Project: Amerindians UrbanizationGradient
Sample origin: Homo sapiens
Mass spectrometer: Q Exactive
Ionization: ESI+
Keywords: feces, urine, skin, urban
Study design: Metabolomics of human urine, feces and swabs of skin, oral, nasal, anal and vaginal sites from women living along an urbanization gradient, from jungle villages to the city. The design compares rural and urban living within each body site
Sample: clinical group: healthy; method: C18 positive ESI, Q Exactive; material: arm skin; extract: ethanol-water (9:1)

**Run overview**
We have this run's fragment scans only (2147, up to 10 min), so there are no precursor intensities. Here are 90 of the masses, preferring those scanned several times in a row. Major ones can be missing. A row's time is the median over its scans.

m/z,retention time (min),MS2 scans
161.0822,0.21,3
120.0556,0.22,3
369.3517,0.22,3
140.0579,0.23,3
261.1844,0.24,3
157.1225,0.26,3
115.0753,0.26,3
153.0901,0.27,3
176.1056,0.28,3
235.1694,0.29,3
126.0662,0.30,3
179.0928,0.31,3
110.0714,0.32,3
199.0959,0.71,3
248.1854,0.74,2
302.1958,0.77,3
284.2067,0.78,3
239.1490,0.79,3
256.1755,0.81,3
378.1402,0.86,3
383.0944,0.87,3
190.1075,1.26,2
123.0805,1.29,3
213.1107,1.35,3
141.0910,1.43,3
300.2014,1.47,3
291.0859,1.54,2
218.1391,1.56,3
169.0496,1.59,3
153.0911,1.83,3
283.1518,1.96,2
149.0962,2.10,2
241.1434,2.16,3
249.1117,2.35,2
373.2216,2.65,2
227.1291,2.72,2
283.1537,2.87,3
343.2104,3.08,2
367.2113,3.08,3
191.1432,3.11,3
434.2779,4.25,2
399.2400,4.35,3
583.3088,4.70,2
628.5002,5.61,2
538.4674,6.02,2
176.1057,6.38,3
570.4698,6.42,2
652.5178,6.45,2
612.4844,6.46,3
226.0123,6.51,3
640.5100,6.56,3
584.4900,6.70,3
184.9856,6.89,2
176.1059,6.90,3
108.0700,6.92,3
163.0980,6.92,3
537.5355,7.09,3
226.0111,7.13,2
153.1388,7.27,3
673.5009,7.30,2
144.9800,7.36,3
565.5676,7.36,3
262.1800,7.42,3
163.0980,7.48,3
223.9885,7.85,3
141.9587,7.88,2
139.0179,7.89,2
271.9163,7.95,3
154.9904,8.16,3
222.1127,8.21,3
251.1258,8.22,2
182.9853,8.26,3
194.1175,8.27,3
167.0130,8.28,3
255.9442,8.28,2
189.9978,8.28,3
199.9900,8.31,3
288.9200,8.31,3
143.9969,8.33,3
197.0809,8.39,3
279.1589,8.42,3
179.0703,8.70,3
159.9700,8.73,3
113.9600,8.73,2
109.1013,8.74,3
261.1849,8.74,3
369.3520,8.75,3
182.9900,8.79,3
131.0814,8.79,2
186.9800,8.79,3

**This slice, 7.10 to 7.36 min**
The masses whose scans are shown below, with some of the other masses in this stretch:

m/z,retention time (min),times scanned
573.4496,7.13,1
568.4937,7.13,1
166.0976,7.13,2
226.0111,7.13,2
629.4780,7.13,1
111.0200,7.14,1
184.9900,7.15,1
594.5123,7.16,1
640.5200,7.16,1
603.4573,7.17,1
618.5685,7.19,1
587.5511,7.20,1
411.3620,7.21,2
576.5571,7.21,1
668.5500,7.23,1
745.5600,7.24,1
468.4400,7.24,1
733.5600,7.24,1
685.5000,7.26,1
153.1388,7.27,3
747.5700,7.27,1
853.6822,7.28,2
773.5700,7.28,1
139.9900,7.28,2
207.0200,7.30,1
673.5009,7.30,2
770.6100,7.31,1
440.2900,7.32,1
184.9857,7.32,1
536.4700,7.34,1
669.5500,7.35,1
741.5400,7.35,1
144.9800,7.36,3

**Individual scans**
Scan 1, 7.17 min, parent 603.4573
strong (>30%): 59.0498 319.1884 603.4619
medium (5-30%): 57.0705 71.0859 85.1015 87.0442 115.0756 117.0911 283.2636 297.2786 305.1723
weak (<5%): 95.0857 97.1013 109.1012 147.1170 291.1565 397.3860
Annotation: Likely formula C35H64O6 ([M+Na]+, ion C35H64NaO6+). Confidence 0.79.
Peak formulas, by exact mass:
- 57.0705 C4H9+
- 59.0498 C3H7O+
- 71.0859 C5H11+
- 85.1015 C6H13+
- 87.0442 C4H7O2+
- 95.0857 C7H11+
- 97.1013 C7H13+
- 109.1012 C8H13+
- 115.0756 C6H11O2+
- 117.0911 C6H13O2+
- 147.1170 C11H15+
- 283.2636 C18H35O2+
- 291.1565 C15H24NaO4+
- 297.2786 C19H37O2+
- 305.1723 C16H26NaO4+
- 319.1884 C17H28NaO4+
- 603.4619 precursor

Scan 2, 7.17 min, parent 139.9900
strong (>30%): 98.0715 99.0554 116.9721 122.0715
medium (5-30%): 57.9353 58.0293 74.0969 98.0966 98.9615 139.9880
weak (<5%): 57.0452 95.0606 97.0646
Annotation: Not annotated.

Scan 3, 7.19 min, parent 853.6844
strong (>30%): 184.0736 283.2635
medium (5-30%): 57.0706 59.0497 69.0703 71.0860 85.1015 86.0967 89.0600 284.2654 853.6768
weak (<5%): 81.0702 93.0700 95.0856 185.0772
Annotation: Fragments with one fitting formula: 89.0600 C4H9O2+, 86.0967 C5H12N+, 85.1015 C6H13+, 71.0860 C5H11+, 69.0703 C5H9+, 59.0497 C3H7O+, 57.0706 C4H9+.

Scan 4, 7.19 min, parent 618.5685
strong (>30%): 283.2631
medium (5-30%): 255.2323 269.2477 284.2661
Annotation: Likely formula C36H72O6 ([M+NH4]+, ion C36H76NO6+). Confidence 0.77.
Chance of each structure for C36H72O6 [M+NH4]+:
- 2-[2-[2-(2-dodecoxyethoxy)ethoxy]ethoxy]ethyl hexadecanoate, CCCCCCCCCCCCCCCC(=O)OCCOCCOCCOCCOCCCCCCCCCCCC, p=0.26
- CCCCCCCCCCCCCCCCCCCCCCCCCCCC(=O)OCCOCCOCCOCCO (in silico), p=0.09
- something else, p=0.65
Peak formulas, by exact mass:
- 255.2323 C16H31O2+
- 269.2477 C17H33O2+
- 283.2631 C18H35O2+

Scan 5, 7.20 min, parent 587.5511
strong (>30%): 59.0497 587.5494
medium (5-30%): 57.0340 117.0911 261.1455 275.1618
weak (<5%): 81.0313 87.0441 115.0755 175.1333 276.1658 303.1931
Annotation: Fragments with one fitting formula: 87.0441 C4H7O2+, 59.0497 C3H7O+, 57.0340 C3H5O+.

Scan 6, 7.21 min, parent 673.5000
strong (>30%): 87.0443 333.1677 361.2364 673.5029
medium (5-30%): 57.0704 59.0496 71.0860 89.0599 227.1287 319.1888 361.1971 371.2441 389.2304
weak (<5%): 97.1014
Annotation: Fragments with one fitting formula: 89.0599 C4H9O2+, 87.0443 C4H7O2+, 71.0860 C5H11+, 59.0496 C3H7O+, 57.0704 C4H9+. Tentative formulas, best first: C36H69N2O9+ 0.10.

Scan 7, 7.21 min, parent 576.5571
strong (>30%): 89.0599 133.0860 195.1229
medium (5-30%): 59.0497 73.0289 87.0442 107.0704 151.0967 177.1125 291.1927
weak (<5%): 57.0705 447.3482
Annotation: Likely formula C34H70O5 ([M+NH4]+, ion C34H74NO5+). Confidence 0.85.
Chance of each structure for C34H70O5 [M+NH4]+:
- CCCCCCCCCCCCCCCCCCCCCCCCCCOCCOCCOCCOCCO (in silico), p=0.17
- CCCCCCCCCCCCCOCCOCCOCCOCCOCCCCCCCCCCCCC, p=0.07
- something else, p=0.76
Peak formulas, by exact mass:
- 57.0705 C4H9+
- 59.0497 C3H7O+
- 73.0289 C3H5O2+
- 87.0442 C4H7O2+
- 107.0704 C4H11O3+
- 151.0967 C6H15O4+
- 195.1229 C8H19O5+

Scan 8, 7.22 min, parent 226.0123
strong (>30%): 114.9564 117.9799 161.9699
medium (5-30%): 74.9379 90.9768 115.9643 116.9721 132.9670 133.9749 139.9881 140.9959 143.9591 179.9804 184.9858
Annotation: Likely inorganic or metal-containing ion. Confidence 0.80.

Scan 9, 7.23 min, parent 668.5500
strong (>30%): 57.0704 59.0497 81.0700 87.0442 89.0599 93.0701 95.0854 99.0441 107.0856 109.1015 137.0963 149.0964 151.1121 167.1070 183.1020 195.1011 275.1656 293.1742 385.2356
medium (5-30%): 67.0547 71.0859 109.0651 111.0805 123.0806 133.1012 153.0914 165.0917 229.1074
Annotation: Fragments with one fitting formula: 151.1121 C10H15O+, 149.0964 C10H13O+, 137.0963 C9H13O+, 133.1012 C10H13+, 109.1015 C8H13+, 109.0651 C7H9O+, 107.0856 C8H11+, 95.0854 C7H11+, 93.0701 C7H9+, 89.0599 C4H9O2+, 87.0442 C4H7O2+, 81.0700 C6H9+, 71.0859 C5H11+, 67.0547 C5H7+, 59.0497 C3H7O+, 57.0704 C4H9+. Possible markers: 89.0599 (polyethylene glycol unit). Tentative formulas, best first: C39H74NO7+ 0.18.

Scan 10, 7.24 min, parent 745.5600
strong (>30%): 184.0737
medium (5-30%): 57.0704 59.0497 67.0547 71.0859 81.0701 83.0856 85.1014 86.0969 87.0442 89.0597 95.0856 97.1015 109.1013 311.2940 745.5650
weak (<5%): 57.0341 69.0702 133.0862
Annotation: Fragments with one fitting formula: 109.1013 C8H13+, 97.1015 C7H13+, 95.0856 C7H11+, 89.0597 C4H9O2+, 87.0442 C4H7O2+, 86.0969 C5H12N+, 85.1014 C6H13+, 83.0856 C6H11+, 81.0701 C6H9+, 71.0859 C5H11+, 67.0547 C5H7+, 59.0497 C3H7O+, 57.0704 C4H9+.

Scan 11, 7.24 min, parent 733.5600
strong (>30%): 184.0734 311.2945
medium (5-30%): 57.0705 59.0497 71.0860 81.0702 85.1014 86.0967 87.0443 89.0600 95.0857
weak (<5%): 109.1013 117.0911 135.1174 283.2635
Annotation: Fragments with one fitting formula: 95.0857 C7H11+, 89.0600 C4H9O2+, 87.0443 C4H7O2+, 86.0967 C5H12N+, 85.1014 C6H13+, 81.0702 C6H9+, 71.0860 C5H11+, 59.0497 C3H7O+, 57.0705 C4H9+. Possible markers: 89.0600 (polyethylene glycol unit).

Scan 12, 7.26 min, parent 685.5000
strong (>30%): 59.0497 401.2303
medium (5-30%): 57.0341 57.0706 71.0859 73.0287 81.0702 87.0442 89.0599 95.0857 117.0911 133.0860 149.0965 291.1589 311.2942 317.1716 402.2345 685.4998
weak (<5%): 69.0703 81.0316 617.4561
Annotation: Fragments with one fitting formula: 149.0965 C10H13O+, 95.0857 C7H11+, 89.0599 C4H9O2+, 87.0442 C4H7O2+, 81.0702 C6H9+, 73.0287 C3H5O2+, 71.0859 C5H11+, 59.0497 C3H7O+, 57.0706 C4H9+, 57.0341 C3H5O+. Possible markers: 89.0599 (polyethylene glycol unit). Tentative formulas, best first: C37H69N2O9+ 0.14.

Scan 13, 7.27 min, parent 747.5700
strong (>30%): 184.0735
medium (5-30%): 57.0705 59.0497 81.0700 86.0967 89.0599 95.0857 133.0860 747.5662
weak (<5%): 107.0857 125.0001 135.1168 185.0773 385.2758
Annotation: Fragments with one fitting formula: 95.0857 C7H11+, 89.0599 C4H9O2+, 86.0967 C5H12N+, 81.0700 C6H9+, 59.0497 C3H7O+, 57.0705 C4H9+.

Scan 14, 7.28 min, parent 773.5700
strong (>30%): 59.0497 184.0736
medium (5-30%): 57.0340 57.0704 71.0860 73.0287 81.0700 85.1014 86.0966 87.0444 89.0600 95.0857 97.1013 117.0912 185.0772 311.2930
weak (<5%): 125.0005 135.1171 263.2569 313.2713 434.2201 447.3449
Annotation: Fragments with one fitting formula: 97.1013 C7H13+, 95.0857 C7H11+, 89.0600 C4H9O2+, 87.0444 C4H7O2+, 86.0966 C5H12N+, 85.1014 C6H13+, 81.0700 C6H9+, 73.0287 C3H5O2+, 71.0860 C5H11+, 59.0497 C3H7O+, 57.0704 C4H9+, 57.0340 C3H5O+.

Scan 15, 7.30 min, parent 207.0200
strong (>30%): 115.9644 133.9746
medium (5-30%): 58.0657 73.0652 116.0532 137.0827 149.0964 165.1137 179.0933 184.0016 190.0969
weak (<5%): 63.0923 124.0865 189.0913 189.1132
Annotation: No confident match or formula.

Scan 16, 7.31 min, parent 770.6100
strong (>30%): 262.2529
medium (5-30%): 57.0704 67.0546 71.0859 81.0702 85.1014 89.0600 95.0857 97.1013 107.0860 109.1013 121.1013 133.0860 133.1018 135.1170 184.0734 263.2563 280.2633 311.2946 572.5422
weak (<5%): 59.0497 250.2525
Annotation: Likely formula C44H83NO9 ([M+H]+, ion C44H84NO9+). Confidence 0.81.
Peak formulas, by exact mass:
- 57.0704 C4H9+
- 59.0497 C3H7O+
- 67.0546 C5H7+
- 71.0859 C5H11+
- 81.0702 C6H9+
- 85.1014 C6H13+
- 95.0857 C7H11+
- 97.1013 C7H13+
- 107.0860 C8H11+
- 109.1013 C8H13+
- 133.1018 C10H13+
- 135.1170 C10H15+
- 250.2525 C17H32N+
- 262.2529 C18H32N+
- 280.2633 C18H34NO+
- 311.2946 C20H39O2+
- 572.5422 C38H70NO2+ (loss of C6H14O7)

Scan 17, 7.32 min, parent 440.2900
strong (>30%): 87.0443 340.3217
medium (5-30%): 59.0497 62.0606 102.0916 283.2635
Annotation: Fragments with one fitting formula: 102.0916 C5H12NO+, 87.0443 C4H7O2+, 62.0606 C2H8NO+, 59.0497 C3H7O+. Tentative formulas, best first: C24H43NO4P+ 0.29.

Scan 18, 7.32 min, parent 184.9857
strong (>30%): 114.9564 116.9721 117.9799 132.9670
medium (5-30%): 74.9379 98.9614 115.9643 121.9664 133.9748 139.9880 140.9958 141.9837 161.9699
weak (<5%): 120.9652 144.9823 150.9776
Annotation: Likely inorganic or metal-containing ion. Confidence 0.80.

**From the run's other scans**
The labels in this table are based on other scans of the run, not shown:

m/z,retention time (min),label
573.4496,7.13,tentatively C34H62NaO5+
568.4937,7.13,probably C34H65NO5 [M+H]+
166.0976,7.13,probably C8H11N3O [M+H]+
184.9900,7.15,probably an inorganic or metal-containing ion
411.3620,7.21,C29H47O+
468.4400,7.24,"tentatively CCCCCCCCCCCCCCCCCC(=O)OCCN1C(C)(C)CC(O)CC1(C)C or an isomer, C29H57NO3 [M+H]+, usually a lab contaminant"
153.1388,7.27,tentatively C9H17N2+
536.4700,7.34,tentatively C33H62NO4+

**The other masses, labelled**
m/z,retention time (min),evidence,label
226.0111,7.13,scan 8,probably an inorganic or metal-containing ion
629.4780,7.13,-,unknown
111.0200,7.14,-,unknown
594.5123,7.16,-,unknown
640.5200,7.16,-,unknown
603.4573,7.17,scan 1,probably C35H64O6 [M+Na]+
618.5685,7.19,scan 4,probably C36H72O6 [M+NH4]+
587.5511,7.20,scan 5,unknown
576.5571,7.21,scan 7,probably C34H70O5 [M+NH4]+
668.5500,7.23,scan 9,unknown
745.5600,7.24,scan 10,unknown
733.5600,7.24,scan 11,unknown
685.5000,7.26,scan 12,unknown
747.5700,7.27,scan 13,unknown
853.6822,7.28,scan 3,unknown
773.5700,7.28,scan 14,unknown
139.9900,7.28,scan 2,unknown
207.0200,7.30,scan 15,unknown
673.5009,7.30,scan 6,unknown
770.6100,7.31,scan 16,probably C44H83NO9 [M+H]+
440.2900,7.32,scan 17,unknown
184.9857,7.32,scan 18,probably an inorganic or metal-containing ion
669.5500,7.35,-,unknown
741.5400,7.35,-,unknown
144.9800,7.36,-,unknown